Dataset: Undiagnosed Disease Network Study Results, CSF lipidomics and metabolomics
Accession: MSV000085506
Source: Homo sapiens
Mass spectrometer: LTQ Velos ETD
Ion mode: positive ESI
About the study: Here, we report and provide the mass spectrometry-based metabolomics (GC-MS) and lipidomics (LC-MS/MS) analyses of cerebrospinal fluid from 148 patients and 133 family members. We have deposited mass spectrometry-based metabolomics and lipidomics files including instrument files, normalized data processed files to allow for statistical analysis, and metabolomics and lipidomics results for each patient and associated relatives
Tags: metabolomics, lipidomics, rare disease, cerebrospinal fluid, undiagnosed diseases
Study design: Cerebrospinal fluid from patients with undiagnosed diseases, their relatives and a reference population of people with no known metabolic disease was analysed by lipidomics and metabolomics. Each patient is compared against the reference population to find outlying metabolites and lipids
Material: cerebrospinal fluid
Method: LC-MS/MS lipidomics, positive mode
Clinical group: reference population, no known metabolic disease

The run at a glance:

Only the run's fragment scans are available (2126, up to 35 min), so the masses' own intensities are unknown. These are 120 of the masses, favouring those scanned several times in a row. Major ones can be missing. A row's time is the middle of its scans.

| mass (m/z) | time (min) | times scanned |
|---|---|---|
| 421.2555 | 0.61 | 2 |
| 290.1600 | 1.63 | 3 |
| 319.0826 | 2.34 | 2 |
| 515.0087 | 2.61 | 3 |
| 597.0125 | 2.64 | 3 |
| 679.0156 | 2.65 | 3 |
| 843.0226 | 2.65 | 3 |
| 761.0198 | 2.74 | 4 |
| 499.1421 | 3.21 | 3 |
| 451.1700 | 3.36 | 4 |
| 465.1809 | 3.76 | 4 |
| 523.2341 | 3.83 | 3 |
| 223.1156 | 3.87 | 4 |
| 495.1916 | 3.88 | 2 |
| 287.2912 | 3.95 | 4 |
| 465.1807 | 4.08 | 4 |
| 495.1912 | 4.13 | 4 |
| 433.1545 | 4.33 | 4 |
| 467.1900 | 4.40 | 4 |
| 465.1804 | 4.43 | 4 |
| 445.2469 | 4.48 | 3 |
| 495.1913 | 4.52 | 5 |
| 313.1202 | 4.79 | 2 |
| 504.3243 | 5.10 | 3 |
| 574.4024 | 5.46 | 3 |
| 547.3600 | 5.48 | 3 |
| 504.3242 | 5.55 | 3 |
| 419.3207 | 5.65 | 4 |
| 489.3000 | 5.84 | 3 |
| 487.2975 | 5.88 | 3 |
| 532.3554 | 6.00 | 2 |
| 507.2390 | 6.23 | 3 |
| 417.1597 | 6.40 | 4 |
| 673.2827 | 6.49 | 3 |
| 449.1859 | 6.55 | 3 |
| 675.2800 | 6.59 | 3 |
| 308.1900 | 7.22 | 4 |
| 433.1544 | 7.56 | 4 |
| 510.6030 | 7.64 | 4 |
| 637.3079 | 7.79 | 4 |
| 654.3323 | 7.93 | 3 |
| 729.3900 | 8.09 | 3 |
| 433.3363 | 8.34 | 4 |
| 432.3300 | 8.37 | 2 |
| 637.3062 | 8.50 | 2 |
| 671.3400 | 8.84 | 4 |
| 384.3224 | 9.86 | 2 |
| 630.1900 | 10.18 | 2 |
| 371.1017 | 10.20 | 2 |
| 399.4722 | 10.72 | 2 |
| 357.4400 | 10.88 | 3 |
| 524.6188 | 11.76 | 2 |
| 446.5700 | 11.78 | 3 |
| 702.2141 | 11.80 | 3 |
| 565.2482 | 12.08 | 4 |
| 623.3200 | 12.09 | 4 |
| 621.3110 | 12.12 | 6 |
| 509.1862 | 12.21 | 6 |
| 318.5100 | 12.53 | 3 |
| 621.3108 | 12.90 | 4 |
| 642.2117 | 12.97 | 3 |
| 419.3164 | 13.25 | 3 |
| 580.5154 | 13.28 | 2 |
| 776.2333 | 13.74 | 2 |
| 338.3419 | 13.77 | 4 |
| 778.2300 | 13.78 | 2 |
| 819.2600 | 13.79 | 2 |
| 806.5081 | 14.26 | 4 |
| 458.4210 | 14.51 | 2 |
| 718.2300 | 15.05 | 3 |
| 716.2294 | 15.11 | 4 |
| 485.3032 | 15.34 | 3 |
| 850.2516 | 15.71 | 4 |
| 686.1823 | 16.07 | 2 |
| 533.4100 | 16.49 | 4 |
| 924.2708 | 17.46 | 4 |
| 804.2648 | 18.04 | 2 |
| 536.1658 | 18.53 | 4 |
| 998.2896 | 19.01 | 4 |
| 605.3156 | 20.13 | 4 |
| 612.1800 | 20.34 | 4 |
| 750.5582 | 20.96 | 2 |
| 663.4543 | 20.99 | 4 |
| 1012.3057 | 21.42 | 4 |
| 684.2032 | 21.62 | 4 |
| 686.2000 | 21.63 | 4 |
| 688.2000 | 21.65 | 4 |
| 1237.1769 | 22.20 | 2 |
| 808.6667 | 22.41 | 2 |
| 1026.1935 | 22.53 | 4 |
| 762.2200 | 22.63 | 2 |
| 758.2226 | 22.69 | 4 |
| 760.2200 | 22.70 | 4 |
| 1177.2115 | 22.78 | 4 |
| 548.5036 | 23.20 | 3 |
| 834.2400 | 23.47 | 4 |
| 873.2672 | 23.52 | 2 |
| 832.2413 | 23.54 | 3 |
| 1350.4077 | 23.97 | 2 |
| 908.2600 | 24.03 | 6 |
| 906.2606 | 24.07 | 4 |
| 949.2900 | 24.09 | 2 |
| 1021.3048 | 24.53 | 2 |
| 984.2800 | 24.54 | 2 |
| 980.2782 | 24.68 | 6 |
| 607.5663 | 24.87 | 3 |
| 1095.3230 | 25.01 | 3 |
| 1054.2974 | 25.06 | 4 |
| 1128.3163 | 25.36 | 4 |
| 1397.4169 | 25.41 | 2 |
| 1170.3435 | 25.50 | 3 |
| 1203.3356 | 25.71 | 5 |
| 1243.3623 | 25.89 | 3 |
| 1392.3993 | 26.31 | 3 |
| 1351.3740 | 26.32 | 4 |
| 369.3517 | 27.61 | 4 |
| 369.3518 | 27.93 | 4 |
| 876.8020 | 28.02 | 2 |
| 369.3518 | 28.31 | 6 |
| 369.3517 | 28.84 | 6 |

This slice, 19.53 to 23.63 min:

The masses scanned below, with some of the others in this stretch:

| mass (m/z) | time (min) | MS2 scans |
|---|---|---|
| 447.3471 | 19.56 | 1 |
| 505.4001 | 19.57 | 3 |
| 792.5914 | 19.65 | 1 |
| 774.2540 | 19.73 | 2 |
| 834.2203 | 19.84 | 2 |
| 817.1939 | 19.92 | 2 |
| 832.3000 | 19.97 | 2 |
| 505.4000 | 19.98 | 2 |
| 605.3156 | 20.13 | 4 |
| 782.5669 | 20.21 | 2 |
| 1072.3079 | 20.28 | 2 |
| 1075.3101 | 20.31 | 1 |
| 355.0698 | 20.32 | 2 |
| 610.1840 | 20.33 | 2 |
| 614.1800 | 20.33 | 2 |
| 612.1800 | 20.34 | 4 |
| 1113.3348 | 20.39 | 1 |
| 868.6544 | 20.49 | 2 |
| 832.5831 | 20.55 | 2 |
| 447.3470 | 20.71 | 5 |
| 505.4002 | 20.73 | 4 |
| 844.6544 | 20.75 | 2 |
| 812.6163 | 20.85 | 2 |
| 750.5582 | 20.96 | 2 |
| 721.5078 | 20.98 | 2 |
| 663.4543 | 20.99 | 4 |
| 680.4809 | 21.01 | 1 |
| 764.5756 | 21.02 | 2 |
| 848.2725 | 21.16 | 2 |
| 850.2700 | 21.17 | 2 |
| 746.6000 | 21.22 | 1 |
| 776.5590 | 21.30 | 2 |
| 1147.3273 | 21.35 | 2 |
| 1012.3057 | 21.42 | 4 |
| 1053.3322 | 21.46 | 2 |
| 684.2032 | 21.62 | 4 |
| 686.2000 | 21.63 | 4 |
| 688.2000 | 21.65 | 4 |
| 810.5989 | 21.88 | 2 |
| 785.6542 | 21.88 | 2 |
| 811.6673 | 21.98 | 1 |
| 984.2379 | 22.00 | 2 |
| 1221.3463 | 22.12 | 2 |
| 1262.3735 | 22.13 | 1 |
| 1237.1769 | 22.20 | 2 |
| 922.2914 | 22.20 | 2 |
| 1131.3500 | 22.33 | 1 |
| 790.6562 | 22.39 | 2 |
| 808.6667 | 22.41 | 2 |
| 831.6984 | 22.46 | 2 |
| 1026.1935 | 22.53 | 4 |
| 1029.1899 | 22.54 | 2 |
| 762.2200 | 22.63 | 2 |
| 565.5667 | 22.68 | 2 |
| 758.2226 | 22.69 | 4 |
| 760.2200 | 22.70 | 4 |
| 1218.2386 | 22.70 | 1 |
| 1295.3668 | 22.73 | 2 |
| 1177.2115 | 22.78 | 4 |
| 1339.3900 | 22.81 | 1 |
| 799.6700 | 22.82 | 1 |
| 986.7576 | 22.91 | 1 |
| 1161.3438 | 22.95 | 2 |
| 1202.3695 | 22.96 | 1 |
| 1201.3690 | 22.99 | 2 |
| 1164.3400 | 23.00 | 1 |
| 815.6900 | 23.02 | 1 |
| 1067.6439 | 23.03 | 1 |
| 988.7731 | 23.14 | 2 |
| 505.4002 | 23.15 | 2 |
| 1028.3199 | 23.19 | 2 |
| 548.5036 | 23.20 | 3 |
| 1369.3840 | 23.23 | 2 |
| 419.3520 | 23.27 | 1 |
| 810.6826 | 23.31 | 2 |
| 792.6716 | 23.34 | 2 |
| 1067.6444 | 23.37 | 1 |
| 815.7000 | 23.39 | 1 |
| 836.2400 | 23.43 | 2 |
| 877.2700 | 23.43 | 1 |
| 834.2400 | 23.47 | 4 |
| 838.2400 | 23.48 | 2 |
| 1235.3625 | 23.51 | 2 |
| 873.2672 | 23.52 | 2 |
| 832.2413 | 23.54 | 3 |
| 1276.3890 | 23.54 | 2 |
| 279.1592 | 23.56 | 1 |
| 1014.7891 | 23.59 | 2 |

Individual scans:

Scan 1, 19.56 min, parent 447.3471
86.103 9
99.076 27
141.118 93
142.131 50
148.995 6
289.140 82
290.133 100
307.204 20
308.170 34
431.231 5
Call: Ion formula probably C28H47O4+. A better scan would help confirm this. Much of the strong signal is not assigned to this ion.

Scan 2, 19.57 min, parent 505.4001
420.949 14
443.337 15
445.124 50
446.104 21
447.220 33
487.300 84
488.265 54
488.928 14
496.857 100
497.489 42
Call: Ion formula probably C30H53N2O4+. A better scan would help confirm this.

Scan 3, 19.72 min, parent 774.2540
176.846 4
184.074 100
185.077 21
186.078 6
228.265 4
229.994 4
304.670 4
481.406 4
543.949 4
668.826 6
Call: Likely siloxane background ion. A better scan would help confirm this. (p = 0.93)

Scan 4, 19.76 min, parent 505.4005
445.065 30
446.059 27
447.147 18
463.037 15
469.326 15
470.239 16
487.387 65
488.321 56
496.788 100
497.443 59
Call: Ion formula probably C30H53N2O4+. A better scan would help confirm this.

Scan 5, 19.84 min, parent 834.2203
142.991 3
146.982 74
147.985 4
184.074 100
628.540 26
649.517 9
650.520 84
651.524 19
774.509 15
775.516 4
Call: Likely siloxane background ion. A better scan would help confirm this. (p = 0.93)

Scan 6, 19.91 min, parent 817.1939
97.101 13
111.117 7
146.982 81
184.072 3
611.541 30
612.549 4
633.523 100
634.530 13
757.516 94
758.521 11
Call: Fragments with one fitting formula: 111.117 C8H15+, 97.101 C7H13+.

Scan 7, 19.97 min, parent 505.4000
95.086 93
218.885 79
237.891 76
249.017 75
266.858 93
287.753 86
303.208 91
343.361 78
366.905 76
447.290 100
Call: Ion formula probably C30H53N2O4+. A better scan would help confirm this.

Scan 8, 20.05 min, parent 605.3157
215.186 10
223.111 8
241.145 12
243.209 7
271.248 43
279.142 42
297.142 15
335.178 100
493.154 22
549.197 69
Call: Ion formula C33H51O6P2+; adduct and structure open. A better scan would help confirm this.

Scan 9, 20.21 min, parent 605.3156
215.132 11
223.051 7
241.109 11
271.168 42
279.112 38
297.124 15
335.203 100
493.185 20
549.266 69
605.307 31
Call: Ion formula C33H51O6P2+; adduct and structure open. A better scan would help confirm this.

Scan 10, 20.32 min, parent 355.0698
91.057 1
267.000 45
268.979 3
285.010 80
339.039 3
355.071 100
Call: Likely siloxane background ion. (p = 0.95)

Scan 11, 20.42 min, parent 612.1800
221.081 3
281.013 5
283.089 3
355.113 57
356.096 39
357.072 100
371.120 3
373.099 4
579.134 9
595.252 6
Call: Likely siloxane background ion. A better scan would help confirm this. (p = 0.92)

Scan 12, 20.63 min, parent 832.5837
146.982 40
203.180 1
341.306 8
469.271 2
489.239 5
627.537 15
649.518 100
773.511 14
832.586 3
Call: A weak lead: PC 38:4, C46H84NO8P, [M+Na]+. (p = 0.50).
Assigned peaks: 146.982 C2H5NaO4P+; 341.306 C21H41O3+; 489.239 C25H39NaO6P+; 627.537 C41H71O4+; 773.511 C43H75NaO8P+ (loss of C3H9N); 832.586 C46H84NNaO8P+ precursor

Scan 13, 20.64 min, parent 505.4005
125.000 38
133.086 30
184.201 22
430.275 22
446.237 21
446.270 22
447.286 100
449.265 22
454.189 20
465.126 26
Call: Ion formula probably C30H53N2O4+. A better scan would help confirm this.

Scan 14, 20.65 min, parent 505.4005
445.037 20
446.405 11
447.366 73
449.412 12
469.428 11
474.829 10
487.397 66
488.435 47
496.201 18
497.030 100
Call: Ion formula probably C30H53N2O4+. A better scan would help confirm this.

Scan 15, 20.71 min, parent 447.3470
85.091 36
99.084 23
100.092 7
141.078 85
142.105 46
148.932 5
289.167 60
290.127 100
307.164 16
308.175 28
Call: Ion formula probably C28H47O4+. A better scan would help confirm this. Much of the strong signal is not assigned to this ion.

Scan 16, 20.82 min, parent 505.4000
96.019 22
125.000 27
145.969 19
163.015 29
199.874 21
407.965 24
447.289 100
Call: Ion formula probably C30H53N2O4+. A better scan would help confirm this.

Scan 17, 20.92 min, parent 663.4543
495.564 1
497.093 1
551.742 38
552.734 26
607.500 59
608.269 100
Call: Ion formula C42H64O4P+; adduct and structure open. A better scan would help confirm this. Much of the strong signal is not assigned to this ion.

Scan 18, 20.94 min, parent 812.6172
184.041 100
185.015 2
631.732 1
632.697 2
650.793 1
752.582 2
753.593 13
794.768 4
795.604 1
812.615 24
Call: Ion formula probably C46H87NO8P+.

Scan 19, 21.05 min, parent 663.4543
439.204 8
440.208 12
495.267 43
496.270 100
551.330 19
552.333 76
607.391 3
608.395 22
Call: Likely Tris(2,4-di-tert-butylphenyl)phosphate, CC(C)(C)c1ccc(OP(=O)(Oc2ccc(C(C)(C)C)cc2C(C)(C)C)Oc2ccc(C(C)(C)C)cc2C(C)(C)C)c(C(C)(C)C)c1 (C42H63O4P, [M+H]+).

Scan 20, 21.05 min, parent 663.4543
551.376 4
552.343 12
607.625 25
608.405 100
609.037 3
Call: Ion formula C42H64O4P+; adduct and structure open. A better scan would help confirm this. Much of the strong signal is not assigned to this ion.

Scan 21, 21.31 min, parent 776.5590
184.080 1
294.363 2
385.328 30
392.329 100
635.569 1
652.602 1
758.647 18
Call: Likely the lipid PE 40:5 (C45H80NO8P, [M+H-H2O]+). A better scan would help confirm this. (p = 0.76).
Assigned peaks: 392.329 C21H47NO3P+

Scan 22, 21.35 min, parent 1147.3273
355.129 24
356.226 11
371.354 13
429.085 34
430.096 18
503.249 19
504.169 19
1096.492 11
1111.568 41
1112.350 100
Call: Ion formula probably C54H60NaO26+. Much of the strong signal is not assigned to this ion.

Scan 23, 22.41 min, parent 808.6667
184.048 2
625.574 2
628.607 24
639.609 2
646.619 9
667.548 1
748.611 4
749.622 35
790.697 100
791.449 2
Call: Ion formula C48H90NO8+; adduct and structure open. A better scan would help confirm this. Much of the strong signal is not assigned to this ion.

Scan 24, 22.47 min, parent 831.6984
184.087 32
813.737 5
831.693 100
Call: Ion C47H96N2O7P+, likely [M+H]+ of C47H95N2O7P; structure open. A better scan would help confirm this. (p = 0.78)

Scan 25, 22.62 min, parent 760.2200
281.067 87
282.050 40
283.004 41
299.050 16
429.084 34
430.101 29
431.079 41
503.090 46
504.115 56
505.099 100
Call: Likely siloxane background ion. A better scan would help confirm this. (p = 0.93)

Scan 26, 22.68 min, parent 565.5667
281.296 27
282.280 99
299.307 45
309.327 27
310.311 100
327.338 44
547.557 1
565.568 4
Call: Likely N-[2-(hexadecanoylamino)ethyl]octadecanamide, CCCCCCCCCCCCCCCCCC(=O)NCCNC(=O)CCCCCCCCCCCCCCC or a close isomer (C36H72N2O2, [M+H]+). (p = 0.73).
Assigned peaks: 281.296 C18H37N2+; 282.280 C18H36NO+; 299.307 C18H39N2O+; 309.327 C20H41N2+; 310.311 C20H40NO+; 327.338 C20H43N2O+; 565.568 C36H73N2O2+ precursor

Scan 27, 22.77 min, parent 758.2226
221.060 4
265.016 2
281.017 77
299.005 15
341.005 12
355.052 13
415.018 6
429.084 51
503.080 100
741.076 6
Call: Likely siloxane background ion. A better scan would help confirm this. (p = 0.93)

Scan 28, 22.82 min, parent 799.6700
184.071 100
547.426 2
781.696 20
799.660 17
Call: Ion formula C46H92N2O6P+; adduct and structure open.

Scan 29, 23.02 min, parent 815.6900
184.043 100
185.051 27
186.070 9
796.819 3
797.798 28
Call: A weak lead: SM 42:2;O2, C47H93N2O6P, [M+H]+. What was isolated is the M+2 isotope of that ion. (p = 0.59)

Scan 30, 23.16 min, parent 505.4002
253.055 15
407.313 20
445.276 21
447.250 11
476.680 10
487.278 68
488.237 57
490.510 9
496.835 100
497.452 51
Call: Ion formula probably C30H53N2O4+. A better scan would help confirm this.

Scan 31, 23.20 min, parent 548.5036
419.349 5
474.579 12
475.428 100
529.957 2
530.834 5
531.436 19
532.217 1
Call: Ion formula C35H66NO3+; adduct and structure open. A better scan would help confirm this. Much of the strong signal is not assigned to this ion.

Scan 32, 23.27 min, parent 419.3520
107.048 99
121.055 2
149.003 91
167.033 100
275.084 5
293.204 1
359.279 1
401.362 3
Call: Ion formula probably C27H47O3+. A better scan would help confirm this. Much of the strong signal is not assigned to this ion.

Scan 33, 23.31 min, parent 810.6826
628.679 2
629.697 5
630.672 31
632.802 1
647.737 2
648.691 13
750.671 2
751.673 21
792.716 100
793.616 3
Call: Ion formula probably C48H92NO8+. Much of the strong signal is not assigned to this ion.

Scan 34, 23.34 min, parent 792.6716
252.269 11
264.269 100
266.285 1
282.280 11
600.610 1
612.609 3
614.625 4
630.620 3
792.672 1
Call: Likely the lipid HexCer 42:2;O2 (C48H91NO8, [M+H-H2O]+). (p = 0.73).
Assigned peaks: 252.269 C17H34N+; 264.269 C18H34N+; 282.280 C18H36NO+; 614.625 C42H80NO+; 792.672 C48H90NO7+ precursor

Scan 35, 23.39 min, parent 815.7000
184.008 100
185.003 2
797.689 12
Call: Ion formula probably C47H96N2O6P+.

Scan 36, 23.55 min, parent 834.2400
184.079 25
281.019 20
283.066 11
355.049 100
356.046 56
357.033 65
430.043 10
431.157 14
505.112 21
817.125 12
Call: Likely siloxane background ion. A better scan would help confirm this. (p = 0.93)

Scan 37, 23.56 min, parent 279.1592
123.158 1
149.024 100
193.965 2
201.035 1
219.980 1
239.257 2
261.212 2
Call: Ion C16H23O4+, likely [M+H]+ of C16H22O4; structure open. (p = 0.88). Likely class: Benzene and substituted derivatives.
Assigned peaks: 149.024 C8H5O3+

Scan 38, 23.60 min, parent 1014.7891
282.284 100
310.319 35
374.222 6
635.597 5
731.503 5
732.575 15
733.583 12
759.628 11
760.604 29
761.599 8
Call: Ion formula probably C61H109NO8P+. Much of the strong signal is not assigned to this ion.

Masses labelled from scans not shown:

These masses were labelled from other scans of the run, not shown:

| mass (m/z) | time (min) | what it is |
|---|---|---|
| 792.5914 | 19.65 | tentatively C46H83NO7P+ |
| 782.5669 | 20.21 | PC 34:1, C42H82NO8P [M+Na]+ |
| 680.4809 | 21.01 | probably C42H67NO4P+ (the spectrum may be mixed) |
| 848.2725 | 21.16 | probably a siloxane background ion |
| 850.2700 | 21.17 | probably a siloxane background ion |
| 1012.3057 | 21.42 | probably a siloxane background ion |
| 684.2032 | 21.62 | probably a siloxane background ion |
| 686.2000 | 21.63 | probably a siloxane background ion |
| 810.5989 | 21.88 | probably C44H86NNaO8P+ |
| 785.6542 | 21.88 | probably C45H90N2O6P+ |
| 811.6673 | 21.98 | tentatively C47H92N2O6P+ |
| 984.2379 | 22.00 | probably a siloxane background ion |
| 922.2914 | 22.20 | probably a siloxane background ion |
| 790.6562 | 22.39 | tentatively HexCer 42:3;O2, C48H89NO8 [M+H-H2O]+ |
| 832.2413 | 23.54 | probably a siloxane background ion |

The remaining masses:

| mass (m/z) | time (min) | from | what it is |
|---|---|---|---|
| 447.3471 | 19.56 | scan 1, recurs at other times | tentatively C28H47O4+ (the spectrum may be mixed) (perhaps background, or a peak's tail) |
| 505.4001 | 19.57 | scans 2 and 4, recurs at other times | tentatively C30H53N2O4+ (perhaps background, or a peak's tail) |
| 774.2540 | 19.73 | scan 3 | probably a siloxane background ion |
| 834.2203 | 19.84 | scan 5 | probably a siloxane background ion |
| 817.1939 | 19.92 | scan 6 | unknown |
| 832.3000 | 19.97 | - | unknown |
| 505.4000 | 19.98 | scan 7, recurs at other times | tentatively C30H53N2O4+ (perhaps background, or a peak's tail) |
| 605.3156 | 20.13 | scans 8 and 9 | probably C33H51O6P2+ |
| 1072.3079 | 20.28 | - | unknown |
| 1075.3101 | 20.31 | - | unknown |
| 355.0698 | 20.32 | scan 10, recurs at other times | probably a siloxane background ion (perhaps background, or a peak's tail) |
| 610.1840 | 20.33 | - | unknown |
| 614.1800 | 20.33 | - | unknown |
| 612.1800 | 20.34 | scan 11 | probably a siloxane background ion |
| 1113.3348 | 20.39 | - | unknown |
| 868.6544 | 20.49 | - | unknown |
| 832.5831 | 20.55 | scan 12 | tentatively PC 38:4, C46H84NO8P [M+Na]+ |
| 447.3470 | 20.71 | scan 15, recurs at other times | tentatively C28H47O4+ (the spectrum may be mixed) (perhaps background, or a peak's tail) |
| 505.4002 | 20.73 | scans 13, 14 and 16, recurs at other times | tentatively C30H53N2O4+ (perhaps background, or a peak's tail) |
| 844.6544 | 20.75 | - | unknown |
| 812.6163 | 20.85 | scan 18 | tentatively C46H87NO8P+ |
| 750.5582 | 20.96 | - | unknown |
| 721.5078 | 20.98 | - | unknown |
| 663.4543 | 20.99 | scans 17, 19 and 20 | likely Tris(2,4-di-tert-butylphenyl)phosphate, C42H63O4P [M+H]+, usually a lab contaminant |
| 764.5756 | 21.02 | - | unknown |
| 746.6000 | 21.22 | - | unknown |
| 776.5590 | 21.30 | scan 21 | likely PE 40:5, C45H80NO8P [M+H-H2O]+ |
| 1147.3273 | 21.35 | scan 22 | tentatively C54H60NaO26+ (the spectrum may be mixed) |
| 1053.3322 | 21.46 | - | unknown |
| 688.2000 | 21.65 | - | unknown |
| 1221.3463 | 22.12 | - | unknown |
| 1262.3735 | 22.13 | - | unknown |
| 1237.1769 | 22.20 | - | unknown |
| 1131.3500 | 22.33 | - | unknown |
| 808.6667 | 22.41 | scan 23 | probably C48H90NO8+ (the spectrum may be mixed) |
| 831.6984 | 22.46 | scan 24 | probably C47H95N2O7P [M+H]+ |
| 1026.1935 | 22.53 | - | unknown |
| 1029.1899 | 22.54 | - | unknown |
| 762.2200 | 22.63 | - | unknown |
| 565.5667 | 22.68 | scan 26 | likely N-[2-(hexadecanoylamino)ethyl]octadecanamide or an isomer, C36H72N2O2 [M+H]+, usually a lab contaminant |
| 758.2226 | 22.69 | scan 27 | probably a siloxane background ion |
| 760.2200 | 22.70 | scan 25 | probably a siloxane background ion |
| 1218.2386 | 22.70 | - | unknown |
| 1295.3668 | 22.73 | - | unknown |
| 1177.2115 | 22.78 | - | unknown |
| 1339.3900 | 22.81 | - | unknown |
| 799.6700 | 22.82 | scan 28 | probably C46H92N2O6P+ |
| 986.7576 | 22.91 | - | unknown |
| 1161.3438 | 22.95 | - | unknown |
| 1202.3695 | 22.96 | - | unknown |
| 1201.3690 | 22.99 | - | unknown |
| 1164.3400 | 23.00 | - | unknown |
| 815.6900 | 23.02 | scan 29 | perhaps an isotope peak of C47H94N2O6P+ |
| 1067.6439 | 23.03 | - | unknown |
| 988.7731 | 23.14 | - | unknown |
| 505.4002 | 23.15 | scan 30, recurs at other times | tentatively C30H53N2O4+ (perhaps background, or a peak's tail) |
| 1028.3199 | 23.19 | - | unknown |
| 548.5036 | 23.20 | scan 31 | probably C35H66NO3+ (the spectrum may be mixed) |
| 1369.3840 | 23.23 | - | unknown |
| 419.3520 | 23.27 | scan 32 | tentatively C27H47O3+ (the spectrum may be mixed) |
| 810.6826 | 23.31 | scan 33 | tentatively C48H92NO8+ (the spectrum may be mixed) |
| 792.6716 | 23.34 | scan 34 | likely HexCer 42:2;O2, C48H91NO8 [M+H-H2O]+ |
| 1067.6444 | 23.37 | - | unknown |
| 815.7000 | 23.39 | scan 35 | tentatively C47H96N2O6P+ |
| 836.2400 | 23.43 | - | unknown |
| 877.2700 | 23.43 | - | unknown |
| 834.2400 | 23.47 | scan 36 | probably a siloxane background ion |
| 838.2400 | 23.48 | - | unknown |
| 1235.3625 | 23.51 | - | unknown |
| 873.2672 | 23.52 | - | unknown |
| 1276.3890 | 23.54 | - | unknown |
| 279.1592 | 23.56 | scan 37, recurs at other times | probably C16H22O4 [M+H]+ (perhaps background, or a peak's tail) |
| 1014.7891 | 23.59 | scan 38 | tentatively C61H109NO8P+ (the spectrum may be mixed) |